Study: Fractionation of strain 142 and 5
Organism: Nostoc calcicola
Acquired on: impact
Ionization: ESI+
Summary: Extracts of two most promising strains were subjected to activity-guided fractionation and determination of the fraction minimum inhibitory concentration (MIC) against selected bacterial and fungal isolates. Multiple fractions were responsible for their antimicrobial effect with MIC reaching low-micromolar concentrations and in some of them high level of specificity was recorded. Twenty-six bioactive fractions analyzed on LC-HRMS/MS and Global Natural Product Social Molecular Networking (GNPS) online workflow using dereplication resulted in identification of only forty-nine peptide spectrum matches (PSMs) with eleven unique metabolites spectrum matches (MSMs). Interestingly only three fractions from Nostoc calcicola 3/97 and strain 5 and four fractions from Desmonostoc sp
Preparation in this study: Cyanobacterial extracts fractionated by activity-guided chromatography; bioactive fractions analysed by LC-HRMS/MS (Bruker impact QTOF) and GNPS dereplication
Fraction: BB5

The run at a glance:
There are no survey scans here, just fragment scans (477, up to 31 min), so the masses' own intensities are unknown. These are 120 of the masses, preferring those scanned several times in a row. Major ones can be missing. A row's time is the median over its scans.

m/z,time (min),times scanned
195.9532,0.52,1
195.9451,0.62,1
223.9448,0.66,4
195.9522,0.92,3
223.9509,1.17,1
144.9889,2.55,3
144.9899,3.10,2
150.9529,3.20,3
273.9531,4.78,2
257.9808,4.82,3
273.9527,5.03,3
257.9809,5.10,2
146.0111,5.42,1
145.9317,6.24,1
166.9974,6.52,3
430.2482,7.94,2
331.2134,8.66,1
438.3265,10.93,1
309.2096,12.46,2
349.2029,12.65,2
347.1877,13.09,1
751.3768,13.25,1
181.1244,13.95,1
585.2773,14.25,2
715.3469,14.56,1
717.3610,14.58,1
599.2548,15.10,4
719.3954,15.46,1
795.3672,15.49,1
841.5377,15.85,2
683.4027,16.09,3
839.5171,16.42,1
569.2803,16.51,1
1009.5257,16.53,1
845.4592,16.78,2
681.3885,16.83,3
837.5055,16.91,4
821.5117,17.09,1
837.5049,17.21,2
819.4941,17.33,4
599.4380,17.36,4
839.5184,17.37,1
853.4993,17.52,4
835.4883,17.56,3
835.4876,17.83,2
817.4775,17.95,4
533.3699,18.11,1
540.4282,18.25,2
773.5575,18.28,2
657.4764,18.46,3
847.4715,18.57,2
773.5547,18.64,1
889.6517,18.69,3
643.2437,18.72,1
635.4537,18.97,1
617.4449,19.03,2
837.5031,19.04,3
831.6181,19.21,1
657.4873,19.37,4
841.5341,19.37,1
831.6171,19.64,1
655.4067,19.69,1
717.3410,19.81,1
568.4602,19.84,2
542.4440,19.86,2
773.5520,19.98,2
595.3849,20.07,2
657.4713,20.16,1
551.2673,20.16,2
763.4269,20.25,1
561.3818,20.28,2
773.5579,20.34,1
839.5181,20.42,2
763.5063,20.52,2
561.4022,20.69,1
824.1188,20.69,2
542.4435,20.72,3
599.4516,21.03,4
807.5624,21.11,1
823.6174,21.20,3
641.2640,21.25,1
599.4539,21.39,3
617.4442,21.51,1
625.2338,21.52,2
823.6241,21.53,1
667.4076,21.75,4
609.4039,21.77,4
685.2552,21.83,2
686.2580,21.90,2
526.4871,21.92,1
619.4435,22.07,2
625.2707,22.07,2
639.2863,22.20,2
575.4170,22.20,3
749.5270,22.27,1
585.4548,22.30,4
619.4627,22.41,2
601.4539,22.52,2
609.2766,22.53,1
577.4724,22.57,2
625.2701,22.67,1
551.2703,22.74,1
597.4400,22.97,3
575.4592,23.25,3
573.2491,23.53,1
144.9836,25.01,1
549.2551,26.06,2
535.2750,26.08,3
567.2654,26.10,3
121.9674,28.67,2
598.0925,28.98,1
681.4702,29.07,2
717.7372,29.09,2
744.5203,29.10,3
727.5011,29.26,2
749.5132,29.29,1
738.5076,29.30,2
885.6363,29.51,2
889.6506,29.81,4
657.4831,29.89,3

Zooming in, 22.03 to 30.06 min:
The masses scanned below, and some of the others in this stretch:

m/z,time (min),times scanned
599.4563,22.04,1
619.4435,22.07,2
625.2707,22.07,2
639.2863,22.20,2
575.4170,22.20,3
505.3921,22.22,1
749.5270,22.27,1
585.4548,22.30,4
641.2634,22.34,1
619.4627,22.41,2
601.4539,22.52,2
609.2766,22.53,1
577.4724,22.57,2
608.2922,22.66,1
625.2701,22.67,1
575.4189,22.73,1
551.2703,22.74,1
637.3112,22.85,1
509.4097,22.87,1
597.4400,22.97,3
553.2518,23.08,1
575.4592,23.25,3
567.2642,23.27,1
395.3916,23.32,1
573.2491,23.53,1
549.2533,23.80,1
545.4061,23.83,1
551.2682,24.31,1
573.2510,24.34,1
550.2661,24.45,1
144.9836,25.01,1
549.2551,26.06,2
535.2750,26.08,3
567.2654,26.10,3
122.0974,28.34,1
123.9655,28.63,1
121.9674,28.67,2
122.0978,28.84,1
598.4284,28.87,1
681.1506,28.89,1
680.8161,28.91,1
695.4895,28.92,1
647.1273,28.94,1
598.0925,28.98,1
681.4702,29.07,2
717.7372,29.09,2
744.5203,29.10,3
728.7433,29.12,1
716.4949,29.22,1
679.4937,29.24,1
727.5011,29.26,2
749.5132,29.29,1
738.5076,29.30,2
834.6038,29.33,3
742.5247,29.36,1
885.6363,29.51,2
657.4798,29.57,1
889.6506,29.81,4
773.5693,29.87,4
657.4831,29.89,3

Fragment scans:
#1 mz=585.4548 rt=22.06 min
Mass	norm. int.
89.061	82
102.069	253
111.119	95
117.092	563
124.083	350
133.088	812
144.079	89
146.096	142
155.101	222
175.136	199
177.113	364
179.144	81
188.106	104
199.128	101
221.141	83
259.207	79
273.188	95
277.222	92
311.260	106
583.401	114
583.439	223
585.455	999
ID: Ion formula probably C37H61O5+.
Peaks:
585.455 = C37H61O5+ (precursor)
311.260 = C19H35O3+
273.188 = C18H25O2+
259.207 = C18H27O+
179.144 = C12H19O+
117.092 = C6H13O2+
111.119 = C8H15+

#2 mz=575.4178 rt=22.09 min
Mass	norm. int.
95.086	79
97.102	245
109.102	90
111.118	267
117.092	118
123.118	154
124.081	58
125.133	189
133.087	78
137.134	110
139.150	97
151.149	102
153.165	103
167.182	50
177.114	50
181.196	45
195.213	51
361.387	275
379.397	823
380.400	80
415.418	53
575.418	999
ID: Formula candidates: C31H59O9+, score 0.43; C35H59O4S+, score 0.23. By mass alone: 167.182 C12H23+, 153.165 C11H21+, 139.150 C10H19+, 125.133 C9H17+, 111.118 C8H15+, 97.102 C7H13+.

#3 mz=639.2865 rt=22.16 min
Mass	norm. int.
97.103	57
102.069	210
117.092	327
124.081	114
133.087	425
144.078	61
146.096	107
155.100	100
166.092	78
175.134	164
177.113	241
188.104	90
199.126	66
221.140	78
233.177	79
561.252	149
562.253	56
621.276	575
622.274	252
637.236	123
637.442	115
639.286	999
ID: Formula candidates: C28H48O14P+, score 0.41. Losses from the precursor: H2O to 621.276. By mass alone: 97.103 C7H13+.

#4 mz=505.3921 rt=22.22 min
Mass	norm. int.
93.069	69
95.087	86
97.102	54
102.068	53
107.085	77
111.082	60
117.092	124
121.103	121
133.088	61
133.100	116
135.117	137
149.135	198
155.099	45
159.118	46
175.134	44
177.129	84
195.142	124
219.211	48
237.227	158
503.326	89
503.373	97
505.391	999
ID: By mass alone: 149.135 C11H17+, 121.103 C9H13+, 97.102 C7H13+, 95.087 C7H11+.

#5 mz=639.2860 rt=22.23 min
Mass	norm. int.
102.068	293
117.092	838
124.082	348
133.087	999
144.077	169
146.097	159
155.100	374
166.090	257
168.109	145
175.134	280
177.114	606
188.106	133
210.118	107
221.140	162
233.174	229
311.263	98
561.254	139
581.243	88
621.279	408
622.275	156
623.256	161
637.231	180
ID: Level 4: C35H41F2N2O5P | [M+H]+.
Peaks:
623.256 = C34H38F2N2O5P+ (CH4 lost)
621.279 = C35H40F2N2O4P+ (H2O lost)
581.243 = C32H36F2N2O4P+ (C3H6O lost)
146.097 = C10H12N+
117.092 = C6H13O2+

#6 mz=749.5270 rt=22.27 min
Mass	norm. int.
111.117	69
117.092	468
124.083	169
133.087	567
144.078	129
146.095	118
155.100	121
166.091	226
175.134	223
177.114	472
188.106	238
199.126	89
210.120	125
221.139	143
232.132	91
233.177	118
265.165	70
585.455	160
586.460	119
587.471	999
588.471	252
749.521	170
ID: Losses from the precursor: C6H10O5 to 587.471. By mass alone: 111.117 C8H15+.

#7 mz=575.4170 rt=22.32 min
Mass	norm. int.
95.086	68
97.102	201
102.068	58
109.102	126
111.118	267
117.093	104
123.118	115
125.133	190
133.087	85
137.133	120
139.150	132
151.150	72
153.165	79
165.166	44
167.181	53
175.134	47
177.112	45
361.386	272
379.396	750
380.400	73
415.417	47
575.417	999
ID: Ion formula probably C29H60NaO9+. Another ion of the same compound would help confirm this. (p = 0.60).
Peaks:
575.417 = C29H60NaO9+ (precursor)
415.417 = C26H55O3+
379.396 = C26H51O+
167.181 = C12H23+
165.166 = C12H21+
153.165 = C11H21+
151.150 = C11H19+
139.150 = C10H19+
137.133 = C10H17+
125.133 = C9H17+
123.118 = C9H15+
117.093 = C6H13O2+
111.118 = C8H15+
109.102 = C8H13+
97.102 = C7H13+
95.086 = C7H11+

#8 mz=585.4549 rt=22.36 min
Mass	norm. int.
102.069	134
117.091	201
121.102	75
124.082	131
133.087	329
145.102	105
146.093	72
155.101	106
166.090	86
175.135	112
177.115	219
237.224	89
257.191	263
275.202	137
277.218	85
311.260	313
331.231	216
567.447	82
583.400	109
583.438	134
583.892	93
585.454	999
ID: Ion formula probably C37H61O5+.
Peaks:
585.454 = C37H61O5+ (precursor)
567.447 = C37H59O4+ (H2O lost)
331.231 = C21H31O3+
311.260 = C19H35O3+
277.218 = C18H29O2+
275.202 = C18H27O2+
257.191 = C18H25O+
237.224 = C16H29O+
145.102 = C11H13+
121.102 = C9H13+
117.091 = C6H13O2+

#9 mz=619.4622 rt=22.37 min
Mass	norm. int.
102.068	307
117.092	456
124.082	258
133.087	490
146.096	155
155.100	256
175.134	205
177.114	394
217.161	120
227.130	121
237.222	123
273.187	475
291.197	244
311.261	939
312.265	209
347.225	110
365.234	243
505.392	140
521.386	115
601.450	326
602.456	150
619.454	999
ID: Losses from the precursor: H2O to 601.450.

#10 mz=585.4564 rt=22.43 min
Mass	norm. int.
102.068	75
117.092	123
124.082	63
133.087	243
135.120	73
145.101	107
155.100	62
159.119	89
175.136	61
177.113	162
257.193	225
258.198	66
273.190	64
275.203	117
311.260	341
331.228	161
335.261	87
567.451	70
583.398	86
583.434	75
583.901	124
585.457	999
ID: Ion formula probably C37H61O5+.
Peaks:
585.457 = C37H61O5+ (precursor)
567.451 = C37H59O4+ (H2O lost)
335.261 = C21H35O3+
331.228 = C21H31O3+
311.260 = C19H35O3+
275.203 = C18H27O2+
273.190 = C18H25O2+
257.193 = C18H25O+
159.119 = C12H15+
145.101 = C11H13+
117.092 = C6H13O2+

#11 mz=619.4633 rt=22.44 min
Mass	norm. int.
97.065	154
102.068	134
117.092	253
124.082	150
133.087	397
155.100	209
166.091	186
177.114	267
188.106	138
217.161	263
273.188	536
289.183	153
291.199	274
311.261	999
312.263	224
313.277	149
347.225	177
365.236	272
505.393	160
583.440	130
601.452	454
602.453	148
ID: Ion formula probably C37H63O7+. (p = 0.56).
Peaks:
601.452 = C37H61O6+ (H2O lost)
583.440 = C37H59O5+ (2 H2O lost)
505.393 = C31H53O5+
365.236 = C21H33O5+
347.225 = C21H31O4+
313.277 = C19H37O3+
311.261 = C19H35O3+
291.199 = C18H27O3+
289.183 = C18H25O3+
273.188 = C18H25O2+
217.161 = C15H21O+
117.092 = C6H13O2+
97.065 = C6H9O+

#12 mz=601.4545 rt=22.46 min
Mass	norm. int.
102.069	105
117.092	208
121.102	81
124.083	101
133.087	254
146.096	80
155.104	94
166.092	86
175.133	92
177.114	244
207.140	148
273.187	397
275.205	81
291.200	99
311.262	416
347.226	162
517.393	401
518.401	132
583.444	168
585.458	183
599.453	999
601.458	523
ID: Losses from the precursor: H2O to 583.444.

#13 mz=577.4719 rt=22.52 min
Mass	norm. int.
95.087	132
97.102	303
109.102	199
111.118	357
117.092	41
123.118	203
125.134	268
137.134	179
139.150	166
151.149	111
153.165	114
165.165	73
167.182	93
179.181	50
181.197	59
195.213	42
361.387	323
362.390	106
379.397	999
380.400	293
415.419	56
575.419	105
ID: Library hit: CC(O)CCCCCCCCCCCCCCCCCCCCCC(O)CCOC1OC(CO)C(O)C(O)C1O; C32H64O8; [M+H]+. Branching and double-bond position are not determined by this spectrum. (Lipids and lipid-like molecules > Fatty Acyls).
Peaks:
415.419 = C26H55O3+
379.397 = C26H51O+
195.213 = C14H27+
181.197 = C13H25+
179.181 = C13H23+
167.182 = C12H23+
165.165 = C12H21+
153.165 = C11H21+
151.149 = C11H19+
139.150 = C10H19+
137.134 = C10H17+
125.134 = C9H17+
123.118 = C9H15+
111.118 = C8H15+
109.102 = C8H13+
97.102 = C7H13+
95.087 = C7H11+

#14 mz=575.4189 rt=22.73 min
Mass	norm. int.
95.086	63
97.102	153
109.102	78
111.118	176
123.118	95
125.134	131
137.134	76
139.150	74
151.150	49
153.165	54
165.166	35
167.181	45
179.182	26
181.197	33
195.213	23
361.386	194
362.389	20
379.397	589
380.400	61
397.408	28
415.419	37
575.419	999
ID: Formula candidates: C31H59O9+, score 0.30. By mass alone: 167.181 C12H23+, 165.166 C12H21+, 153.165 C11H21+, 139.150 C10H19+, 137.134 C10H17+, 125.134 C9H17+, 111.118 C8H15+, 109.102 C8H13+, 97.102 C7H13+.

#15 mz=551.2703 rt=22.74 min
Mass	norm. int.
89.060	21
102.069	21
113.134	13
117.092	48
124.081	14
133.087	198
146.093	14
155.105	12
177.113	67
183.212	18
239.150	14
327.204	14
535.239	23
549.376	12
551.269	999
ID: By mass alone: 113.134 C8H17+, 89.060 C4H9O2+.

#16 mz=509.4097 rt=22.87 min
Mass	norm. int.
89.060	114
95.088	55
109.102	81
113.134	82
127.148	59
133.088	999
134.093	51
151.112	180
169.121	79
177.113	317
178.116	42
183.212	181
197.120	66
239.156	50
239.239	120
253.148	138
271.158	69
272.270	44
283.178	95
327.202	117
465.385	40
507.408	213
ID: Formula candidates: C27H57O8+, score 0.37. By mass alone: 127.148 C9H19+, 113.134 C8H17+, 109.102 C8H13+, 89.060 C4H9O2+.

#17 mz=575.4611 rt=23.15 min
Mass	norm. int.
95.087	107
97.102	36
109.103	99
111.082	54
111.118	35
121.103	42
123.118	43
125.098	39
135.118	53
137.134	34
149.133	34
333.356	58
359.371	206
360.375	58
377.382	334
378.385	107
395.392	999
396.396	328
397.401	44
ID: Formula candidates: C38H59N2O2+, score 0.12. By mass alone: 109.103 C8H13+, 95.087 C7H11+.

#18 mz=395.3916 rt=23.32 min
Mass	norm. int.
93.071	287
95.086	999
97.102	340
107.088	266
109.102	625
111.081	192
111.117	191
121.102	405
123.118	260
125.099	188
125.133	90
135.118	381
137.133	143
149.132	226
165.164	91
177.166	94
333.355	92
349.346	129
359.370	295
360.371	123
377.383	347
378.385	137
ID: Ion formula C26H51O2+; adduct and structure open. (p = 0.96).
Peaks:
377.383 = C26H49O+ (H2O lost)
359.370 = C26H47+ (2 H2O lost)
349.346 = C24H45O+ (C2H6O lost)
333.355 = C24H45+ (C2H6O2 lost)
177.166 = C13H21+
165.164 = C12H21+
149.132 = C11H17+
137.133 = C10H17+
135.118 = C10H15+
125.133 = C9H17+
123.118 = C9H15+
121.102 = C9H13+
111.117 = C8H15+
111.081 = C7H11O+
109.102 = C8H13+
107.088 = C8H11+
97.102 = C7H13+
95.086 = C7H11+
93.071 = C7H9+

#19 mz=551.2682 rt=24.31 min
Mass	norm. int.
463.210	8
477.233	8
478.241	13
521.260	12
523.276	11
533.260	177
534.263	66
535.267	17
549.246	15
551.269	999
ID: Formula candidates: C30H40NaO8+, score 0.23. Losses from the precursor: H2O to 533.260.

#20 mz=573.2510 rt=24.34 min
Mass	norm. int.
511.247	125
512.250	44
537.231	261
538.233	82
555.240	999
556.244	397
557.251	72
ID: Formula candidates: C32H38NaO8+, score 0.52; C41H33O3+, score 0.20; C29H37N2O10+, score 0.14. Top candidate: [M+Na]+ of C32H38O8. If C32H38NaO8+: peaks explained: 555.240 C32H36NaO7+, 511.247 C31H36NaO5+. Losses from the precursor: H2O to 555.240, 2 H2O to 537.231.

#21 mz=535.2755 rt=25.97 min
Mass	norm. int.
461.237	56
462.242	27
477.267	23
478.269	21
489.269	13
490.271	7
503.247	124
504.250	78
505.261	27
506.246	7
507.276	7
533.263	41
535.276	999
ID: Losses from the precursor: CH4O to 503.247, CH2O2 to 489.269.

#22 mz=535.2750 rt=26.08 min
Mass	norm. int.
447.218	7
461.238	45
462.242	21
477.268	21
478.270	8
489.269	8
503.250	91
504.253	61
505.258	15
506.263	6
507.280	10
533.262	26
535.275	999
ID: Losses from the precursor: CO to 507.280, CH4O to 503.250.

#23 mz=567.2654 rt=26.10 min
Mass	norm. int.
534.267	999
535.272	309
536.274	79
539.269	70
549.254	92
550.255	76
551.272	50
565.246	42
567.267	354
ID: Formula candidates: C32H39O9+, score 0.68; C25H44O12P+, score 0.15. Top candidate: [M+H]+ of C32H38O9. If C32H39O9+: assigned ions: 549.254 C32H37O8+, 539.269 C31H39O8+.

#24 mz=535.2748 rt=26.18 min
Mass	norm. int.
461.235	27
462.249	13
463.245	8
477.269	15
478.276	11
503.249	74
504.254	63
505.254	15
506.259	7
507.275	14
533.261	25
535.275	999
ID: Losses from the precursor: CH4O to 503.249.

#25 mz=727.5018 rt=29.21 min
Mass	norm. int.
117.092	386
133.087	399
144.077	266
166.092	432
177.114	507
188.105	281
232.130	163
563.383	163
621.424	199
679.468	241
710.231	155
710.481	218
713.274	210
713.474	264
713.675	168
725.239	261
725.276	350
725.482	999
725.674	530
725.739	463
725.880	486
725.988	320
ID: Losses from the precursor: NH3 to 710.481.

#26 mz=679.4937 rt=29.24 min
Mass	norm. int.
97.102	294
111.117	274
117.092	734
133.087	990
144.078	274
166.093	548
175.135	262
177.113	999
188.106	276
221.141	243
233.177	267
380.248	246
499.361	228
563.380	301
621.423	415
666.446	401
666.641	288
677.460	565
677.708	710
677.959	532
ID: By mass alone: 111.117 C8H15+, 97.102 C7H13+.

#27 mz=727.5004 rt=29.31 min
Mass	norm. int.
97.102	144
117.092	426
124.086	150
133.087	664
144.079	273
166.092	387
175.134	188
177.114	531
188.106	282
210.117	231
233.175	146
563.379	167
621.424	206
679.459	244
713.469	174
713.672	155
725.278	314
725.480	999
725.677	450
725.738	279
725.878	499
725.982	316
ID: By mass alone: 97.102 C7H13+.

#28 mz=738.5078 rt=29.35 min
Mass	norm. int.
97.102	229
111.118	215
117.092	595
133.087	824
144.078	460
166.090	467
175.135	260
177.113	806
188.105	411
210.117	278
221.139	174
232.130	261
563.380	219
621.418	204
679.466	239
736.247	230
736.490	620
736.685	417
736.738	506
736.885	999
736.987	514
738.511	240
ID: By mass alone: 111.118 C8H15+, 97.102 C7H13+.

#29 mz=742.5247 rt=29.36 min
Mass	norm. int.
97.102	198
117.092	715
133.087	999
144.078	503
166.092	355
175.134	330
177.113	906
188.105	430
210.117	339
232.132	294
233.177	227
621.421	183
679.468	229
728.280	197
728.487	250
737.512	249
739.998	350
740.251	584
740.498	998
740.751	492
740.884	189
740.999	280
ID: By mass alone: 97.102 C7H13+.

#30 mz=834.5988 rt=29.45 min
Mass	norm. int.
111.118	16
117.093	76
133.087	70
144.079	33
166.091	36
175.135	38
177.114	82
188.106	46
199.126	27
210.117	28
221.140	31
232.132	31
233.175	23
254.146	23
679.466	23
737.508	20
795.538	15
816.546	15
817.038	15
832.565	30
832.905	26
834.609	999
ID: By mass alone: 111.118 C8H15+.

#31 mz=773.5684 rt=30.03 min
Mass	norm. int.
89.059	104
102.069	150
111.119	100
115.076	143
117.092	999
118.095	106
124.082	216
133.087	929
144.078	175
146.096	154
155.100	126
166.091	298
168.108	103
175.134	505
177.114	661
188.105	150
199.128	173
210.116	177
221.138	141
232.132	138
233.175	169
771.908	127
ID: Ion C39H81O14+, likely [M+H]+ of C39H80O14; structure open. (p = 0.79). Class: Organooxygen compounds.
Peaks:
117.092 = C6H13O2+
115.076 = C6H11O2+
111.119 = C8H15+
89.059 = C4H9O2+

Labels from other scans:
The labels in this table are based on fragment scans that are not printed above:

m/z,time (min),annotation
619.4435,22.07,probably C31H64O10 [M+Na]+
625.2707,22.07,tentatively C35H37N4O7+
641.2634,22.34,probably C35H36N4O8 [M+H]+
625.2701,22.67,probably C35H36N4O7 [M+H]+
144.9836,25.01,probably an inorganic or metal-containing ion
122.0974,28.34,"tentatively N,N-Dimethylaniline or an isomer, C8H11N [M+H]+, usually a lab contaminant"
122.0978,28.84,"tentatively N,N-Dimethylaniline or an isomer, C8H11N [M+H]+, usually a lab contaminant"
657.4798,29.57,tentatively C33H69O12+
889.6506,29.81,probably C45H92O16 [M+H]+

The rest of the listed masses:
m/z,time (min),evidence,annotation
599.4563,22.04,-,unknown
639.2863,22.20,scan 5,probably C35H41F2N2O5P [M+H]+
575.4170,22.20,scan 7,tentatively C29H60NaO9+
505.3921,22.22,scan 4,unknown
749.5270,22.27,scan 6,unknown
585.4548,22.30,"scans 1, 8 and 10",tentatively C37H61O5+
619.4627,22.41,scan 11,tentatively C37H63O7+
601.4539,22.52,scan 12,unknown
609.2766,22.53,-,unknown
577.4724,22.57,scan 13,"putatively CC(O)CCCCCCCCCCCCCCCCCCCCCC(O)CCOC1OC(CO)C(O)C(O)C1O or an isomer, C32H64O8 [M+H]+"
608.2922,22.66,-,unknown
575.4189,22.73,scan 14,unknown
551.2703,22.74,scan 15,unknown
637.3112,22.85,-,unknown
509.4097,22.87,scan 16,unknown
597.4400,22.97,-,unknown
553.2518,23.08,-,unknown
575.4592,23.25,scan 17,unknown
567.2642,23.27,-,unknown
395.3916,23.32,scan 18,C26H51O2+
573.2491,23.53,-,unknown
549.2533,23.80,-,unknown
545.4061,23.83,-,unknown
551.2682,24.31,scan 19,unknown
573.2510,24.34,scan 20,unknown
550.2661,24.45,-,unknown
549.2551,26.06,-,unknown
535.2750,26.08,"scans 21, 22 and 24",unknown
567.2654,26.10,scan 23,unknown
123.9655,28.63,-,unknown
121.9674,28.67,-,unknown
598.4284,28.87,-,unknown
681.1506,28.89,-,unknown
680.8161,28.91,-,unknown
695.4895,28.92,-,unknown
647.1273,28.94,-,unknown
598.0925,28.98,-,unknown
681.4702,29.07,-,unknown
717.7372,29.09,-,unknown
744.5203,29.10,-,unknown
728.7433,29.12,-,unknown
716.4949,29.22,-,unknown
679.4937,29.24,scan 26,unknown
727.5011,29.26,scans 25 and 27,unknown
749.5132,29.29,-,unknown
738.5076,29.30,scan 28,unknown
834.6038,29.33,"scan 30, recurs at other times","unknown (perhaps background, or a peak's tail)"
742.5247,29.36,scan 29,unknown
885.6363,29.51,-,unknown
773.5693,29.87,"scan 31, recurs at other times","probably C39H80O14 [M+H]+ (perhaps background, or a peak's tail)"
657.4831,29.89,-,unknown